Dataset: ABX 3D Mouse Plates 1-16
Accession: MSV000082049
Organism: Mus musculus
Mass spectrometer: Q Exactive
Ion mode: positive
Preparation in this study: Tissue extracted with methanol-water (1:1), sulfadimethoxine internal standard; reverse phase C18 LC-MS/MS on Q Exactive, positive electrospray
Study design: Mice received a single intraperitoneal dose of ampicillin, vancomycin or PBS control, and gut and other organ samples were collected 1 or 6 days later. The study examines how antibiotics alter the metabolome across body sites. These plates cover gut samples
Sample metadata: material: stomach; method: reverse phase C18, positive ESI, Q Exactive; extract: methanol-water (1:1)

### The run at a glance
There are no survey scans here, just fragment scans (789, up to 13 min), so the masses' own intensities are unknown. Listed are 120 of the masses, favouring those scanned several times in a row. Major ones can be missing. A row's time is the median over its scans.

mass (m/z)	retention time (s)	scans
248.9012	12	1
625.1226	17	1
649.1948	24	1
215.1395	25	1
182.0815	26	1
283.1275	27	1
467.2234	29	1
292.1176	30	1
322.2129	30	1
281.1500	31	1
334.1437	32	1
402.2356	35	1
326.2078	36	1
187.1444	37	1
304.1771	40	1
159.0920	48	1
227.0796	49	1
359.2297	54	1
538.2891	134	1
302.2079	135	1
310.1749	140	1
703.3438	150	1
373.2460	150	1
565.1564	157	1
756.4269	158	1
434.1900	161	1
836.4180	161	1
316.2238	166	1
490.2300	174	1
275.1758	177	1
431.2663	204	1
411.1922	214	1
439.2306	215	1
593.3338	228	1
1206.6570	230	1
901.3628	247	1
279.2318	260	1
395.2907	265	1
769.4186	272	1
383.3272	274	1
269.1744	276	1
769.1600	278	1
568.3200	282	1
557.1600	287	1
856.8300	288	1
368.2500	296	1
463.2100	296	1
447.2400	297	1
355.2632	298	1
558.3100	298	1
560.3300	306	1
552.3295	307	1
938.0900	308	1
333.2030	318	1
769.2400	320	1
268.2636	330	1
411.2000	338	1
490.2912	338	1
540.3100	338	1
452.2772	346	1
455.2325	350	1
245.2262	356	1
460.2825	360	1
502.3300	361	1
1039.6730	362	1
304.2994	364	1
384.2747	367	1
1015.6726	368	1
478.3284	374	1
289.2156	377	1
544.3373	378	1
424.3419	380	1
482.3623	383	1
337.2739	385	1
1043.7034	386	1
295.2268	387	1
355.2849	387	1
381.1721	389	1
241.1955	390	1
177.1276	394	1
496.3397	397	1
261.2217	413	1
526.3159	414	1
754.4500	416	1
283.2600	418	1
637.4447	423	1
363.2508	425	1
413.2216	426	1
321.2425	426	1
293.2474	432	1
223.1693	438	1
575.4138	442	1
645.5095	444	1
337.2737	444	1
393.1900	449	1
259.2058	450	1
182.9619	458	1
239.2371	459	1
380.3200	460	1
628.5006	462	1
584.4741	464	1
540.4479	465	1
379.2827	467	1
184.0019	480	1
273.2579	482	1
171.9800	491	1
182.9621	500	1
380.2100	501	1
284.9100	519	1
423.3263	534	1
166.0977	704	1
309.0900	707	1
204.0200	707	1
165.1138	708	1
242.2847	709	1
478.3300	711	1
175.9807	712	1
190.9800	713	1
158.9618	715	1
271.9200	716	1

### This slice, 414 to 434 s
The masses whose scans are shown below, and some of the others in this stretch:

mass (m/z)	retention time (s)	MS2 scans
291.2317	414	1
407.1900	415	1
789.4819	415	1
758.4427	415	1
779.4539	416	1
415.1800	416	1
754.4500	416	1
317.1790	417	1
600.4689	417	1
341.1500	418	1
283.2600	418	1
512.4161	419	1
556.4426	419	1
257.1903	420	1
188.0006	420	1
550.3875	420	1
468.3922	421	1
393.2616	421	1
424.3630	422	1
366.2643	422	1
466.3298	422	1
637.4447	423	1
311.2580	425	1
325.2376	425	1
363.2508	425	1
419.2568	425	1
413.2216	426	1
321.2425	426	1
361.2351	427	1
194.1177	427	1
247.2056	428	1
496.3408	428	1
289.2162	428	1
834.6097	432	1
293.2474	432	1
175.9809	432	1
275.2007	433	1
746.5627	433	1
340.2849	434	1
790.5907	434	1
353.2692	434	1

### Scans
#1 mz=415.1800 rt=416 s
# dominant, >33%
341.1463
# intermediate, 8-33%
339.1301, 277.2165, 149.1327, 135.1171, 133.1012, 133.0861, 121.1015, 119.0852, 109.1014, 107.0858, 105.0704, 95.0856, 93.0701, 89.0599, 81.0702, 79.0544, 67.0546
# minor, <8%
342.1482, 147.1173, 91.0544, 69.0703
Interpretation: By mass alone: 121.1015 C9H13+, 95.0856 C7H11+, 93.0701 C7H9+, 89.0599 C4H9O2+, 81.0702 C6H9+. Often a marker: 89.0599 (polyethylene glycol unit); isomers are possible. Formula candidates: C16H31O12+, score 0.18. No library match.

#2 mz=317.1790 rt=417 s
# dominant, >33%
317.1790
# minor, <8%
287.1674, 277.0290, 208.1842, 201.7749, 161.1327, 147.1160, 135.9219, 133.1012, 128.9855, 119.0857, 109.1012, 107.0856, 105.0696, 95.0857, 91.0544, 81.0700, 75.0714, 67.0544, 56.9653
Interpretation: Ion formula probably C17H25N4S+. This scan alone may not settle the call.

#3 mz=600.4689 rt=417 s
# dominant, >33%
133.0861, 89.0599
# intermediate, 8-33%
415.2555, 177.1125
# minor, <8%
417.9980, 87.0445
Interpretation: [M+NH4]+ of C30H62O10; probably Polidocanol, CCCCCCCCCCCCOCCOCCOCCOCCOCCOCCOCCOCCOCCO or a near isomer. Class: Organooxygen compounds.

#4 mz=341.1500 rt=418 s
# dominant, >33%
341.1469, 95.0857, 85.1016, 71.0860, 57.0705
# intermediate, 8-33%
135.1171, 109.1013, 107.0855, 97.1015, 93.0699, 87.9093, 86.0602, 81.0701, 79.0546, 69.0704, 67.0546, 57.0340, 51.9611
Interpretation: The ion is best explained as C19H21N2O4+.

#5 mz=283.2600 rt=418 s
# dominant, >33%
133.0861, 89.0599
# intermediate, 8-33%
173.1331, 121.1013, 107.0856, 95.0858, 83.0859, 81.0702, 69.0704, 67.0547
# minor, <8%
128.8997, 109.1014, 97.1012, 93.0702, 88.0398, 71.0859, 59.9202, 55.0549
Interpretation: By mass alone: 83.0859 C6H11+, 81.0702 C6H9+, 71.0859 C5H11+, 69.0704 C5H9+, 67.0547 C5H7+. No confident formula. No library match.

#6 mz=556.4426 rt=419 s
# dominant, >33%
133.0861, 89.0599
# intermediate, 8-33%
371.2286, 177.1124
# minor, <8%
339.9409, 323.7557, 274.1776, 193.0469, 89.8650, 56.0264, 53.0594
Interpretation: [M+NH4]+ of C28H58O9; probably Octaethylene glycol monododecyl ether, CCCCCCCCCCCCOCCOCCOCCOCCOCCOCCOCCOCCO or a near isomer. Class: Organooxygen compounds.

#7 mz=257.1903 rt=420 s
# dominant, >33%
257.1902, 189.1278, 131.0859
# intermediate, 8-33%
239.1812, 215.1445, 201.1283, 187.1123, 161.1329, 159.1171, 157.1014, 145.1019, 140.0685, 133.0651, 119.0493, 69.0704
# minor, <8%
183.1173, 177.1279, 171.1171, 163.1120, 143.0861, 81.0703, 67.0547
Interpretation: The ion is C18H25O+.

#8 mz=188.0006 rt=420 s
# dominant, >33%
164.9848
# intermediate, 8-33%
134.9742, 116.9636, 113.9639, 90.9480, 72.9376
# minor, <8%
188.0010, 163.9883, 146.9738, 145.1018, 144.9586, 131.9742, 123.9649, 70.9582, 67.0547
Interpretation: Likely inorganic or metal-containing ion.

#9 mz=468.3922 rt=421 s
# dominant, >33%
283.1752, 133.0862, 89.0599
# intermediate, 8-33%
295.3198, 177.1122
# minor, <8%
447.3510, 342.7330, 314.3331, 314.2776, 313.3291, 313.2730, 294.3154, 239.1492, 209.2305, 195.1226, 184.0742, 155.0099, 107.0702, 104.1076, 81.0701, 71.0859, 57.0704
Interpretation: Ion C24H54NO7+, likely [M+NH4]+ of C24H50O7; structure open. Class: Organooxygen compounds.
Possible structures for C24H50O7 [M+NH4]+ (probability): Hexaethylene glycol monododecyl ether, CCCCCCCCCCCCOCCOCCOCCOCCOCCOCCO: 0.15; CCCCCCCCCCC(C)OCCOCCOCCOCCOCCOCCO (in silico): 0.05; CCCCCCCC(CCCC)OCCOCCOCCOCCOCCOCCO: 0.04; other: 0.76

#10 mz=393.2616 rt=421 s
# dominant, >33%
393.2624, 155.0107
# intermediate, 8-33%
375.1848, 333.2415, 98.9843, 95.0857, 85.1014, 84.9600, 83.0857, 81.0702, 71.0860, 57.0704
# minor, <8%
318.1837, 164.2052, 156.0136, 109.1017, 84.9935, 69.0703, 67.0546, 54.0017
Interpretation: Neutral losses: C2H4O2 to 333.2415. By mass alone: 95.0857 C7H11+, 85.1014 C6H13+, 81.0702 C6H9+, 71.0860 C5H11+, 57.0704 C4H9+. Formula candidates: C21H38NaO5+, score 0.13. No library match.

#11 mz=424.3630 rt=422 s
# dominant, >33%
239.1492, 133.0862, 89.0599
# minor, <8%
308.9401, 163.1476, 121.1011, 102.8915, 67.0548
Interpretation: [M+NH4]+ of C22H46O6; a weak lead is Laureth-5, CCCCCCCCCCCCOCCOCCOCCOCCOCCO or something close to it. Class: Organooxygen compounds.

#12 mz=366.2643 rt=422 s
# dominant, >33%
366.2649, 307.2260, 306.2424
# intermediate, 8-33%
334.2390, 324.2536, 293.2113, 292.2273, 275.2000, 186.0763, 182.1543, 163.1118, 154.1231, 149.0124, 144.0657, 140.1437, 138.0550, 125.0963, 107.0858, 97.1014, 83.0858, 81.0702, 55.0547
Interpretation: The ion is C21H36NO4+.

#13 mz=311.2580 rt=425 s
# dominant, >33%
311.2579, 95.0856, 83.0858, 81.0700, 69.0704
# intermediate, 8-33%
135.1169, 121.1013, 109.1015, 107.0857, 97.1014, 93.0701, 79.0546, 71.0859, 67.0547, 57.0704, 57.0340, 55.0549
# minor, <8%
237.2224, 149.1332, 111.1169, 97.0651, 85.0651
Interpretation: Assigned product ions: 97.1014 C7H13+, 95.0856 C7H11+, 83.0858 C6H11+, 81.0700 C6H9+, 69.0704 C5H9+, 55.0549 C4H7+. Ion C19H35O3+, likely [M+H-H2O]+ of C19H36O4; structure open. Class: Glycerolipids.

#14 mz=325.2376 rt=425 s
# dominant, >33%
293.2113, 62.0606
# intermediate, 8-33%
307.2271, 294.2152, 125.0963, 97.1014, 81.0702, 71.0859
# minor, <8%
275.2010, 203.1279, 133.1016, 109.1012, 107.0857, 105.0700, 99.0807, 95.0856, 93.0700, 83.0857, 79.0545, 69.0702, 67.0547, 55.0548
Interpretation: Neutral losses: H2O to 307.2271, CH4O to 293.2113. Peaks explained: 307.2271 C19H31O3+, 293.2113 C18H29O3+, 125.0963 C8H13O+, 97.1014 C7H13+, 81.0702 C6H9+, 71.0859 C5H11+. A weak lead: FA 18:3;O2 methyl ester, C19H32O4, [M+H]+.

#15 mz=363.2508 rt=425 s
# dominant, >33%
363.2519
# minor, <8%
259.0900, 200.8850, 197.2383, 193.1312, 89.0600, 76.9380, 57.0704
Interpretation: Ion formula probably C20H36NaO4+.

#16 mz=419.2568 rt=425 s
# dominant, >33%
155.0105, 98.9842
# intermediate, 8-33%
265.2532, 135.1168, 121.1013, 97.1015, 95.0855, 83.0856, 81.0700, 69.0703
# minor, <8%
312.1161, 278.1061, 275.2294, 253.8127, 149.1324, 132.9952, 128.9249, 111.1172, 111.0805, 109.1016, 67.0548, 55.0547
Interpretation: [M+H]+ of C21H39O6P; a weak lead is CPA(18:1(9Z)/0:0), CCCCCCCCC=CCCCCCCCC(=O)OCC1COP(=O)(O)O1 or something close to it. Class: Glycerophospholipids.

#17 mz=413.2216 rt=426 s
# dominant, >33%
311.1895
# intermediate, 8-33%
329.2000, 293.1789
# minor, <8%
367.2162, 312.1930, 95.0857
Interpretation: Formula candidates: C19H33N4O4S+, score 0.32. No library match.

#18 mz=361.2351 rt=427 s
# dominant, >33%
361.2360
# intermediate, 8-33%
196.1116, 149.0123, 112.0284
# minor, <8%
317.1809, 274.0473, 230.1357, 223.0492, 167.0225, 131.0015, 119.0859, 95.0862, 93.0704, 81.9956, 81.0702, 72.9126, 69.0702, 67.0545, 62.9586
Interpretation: Ion formula probably C20H34NaO4+. This scan alone may not settle the call.

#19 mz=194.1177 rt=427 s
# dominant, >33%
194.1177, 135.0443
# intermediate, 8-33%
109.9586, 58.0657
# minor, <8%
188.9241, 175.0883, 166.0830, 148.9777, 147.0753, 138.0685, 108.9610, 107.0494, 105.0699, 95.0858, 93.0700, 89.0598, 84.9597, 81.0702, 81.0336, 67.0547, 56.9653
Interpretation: Neutral losses: C3H9N to 135.0443. Assigned product ions: 135.0443 C8H7O2+, 58.0657 C3H8N+. [M]+ of C11H16NO2; best candidate, uncertain: (4-carboxyphenyl)methyl-trimethylazanium, C[N+](C)(C)Cc1ccc(C(=O)O)cc1.
Possible structures for C11H16NO2 [M]+ (probability): (4-carboxyphenyl)methyl-trimethylazanium, C[N+](C)(C)Cc1ccc(C(=O)O)cc1: 0.54; (3-carboxyphenyl)methyl-trimethylazanium, C[N+](C)(C)Cc1cccc(C(=O)O)c1: 0.06; other: 0.40

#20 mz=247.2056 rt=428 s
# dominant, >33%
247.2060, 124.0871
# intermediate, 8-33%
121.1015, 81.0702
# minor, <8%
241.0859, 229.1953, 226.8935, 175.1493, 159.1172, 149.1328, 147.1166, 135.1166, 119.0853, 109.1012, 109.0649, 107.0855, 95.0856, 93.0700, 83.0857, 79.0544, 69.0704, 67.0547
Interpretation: The ion is C17H27O+.

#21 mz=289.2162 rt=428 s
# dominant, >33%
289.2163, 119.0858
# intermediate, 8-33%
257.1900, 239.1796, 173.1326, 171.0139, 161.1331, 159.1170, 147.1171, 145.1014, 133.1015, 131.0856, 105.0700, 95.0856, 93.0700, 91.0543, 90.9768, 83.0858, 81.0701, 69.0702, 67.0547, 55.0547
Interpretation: The ion is C19H29O2+.

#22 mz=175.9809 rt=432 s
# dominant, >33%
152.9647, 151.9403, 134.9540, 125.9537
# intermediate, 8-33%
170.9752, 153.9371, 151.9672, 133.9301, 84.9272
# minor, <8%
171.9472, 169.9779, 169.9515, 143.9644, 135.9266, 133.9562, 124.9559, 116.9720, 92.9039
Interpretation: Likely inorganic or metal-containing ion.

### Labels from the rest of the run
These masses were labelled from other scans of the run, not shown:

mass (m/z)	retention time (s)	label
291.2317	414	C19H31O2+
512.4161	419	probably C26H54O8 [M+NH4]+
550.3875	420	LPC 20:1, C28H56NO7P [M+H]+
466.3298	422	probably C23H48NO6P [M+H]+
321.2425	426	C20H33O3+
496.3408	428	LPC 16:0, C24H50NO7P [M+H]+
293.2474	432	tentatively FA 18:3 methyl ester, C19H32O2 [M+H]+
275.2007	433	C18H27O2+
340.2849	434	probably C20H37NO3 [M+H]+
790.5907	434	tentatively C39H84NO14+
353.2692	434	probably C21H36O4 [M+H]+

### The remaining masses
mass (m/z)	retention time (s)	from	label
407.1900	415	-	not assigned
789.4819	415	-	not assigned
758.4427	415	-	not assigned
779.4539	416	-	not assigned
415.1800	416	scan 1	not assigned
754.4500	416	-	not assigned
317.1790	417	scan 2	tentatively C17H25N4S+
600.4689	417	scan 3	likely Polidocanol or an isomer, C30H62O10 [M+NH4]+, usually a lab contaminant
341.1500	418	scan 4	C19H21N2O4+
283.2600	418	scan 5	not assigned
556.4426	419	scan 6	likely Octaethylene glycol monododecyl ether or an isomer, C28H58O9 [M+NH4]+, usually a lab contaminant
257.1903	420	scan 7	C18H25O+
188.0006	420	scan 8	probably an inorganic or metal-containing ion
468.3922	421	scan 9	probably C24H50O7 [M+NH4]+
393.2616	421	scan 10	not assigned
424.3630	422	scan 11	tentatively Laureth-5 or an isomer, C22H46O6 [M+NH4]+, usually a lab contaminant
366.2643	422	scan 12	C21H36NO4+
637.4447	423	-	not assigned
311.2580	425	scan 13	probably C19H36O4 [M+H-H2O]+
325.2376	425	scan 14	tentatively FA 18:3;O2 methyl ester, C19H32O4 [M+H]+
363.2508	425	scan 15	tentatively C20H36NaO4+
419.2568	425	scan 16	tentatively CPA(18:1(9Z)/0:0) or an isomer, C21H39O6P [M+H]+
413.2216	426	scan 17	not assigned
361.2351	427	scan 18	tentatively C20H34NaO4+
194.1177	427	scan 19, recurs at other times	tentatively (4-carboxyphenyl)methyl-trimethylazanium, C11H16NO2 [M]+, usually a lab contaminant (perhaps background, or a peak's tail)
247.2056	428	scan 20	probably C17H27O+
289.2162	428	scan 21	C19H29O2+
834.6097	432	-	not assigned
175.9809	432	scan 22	probably an inorganic or metal-containing ion
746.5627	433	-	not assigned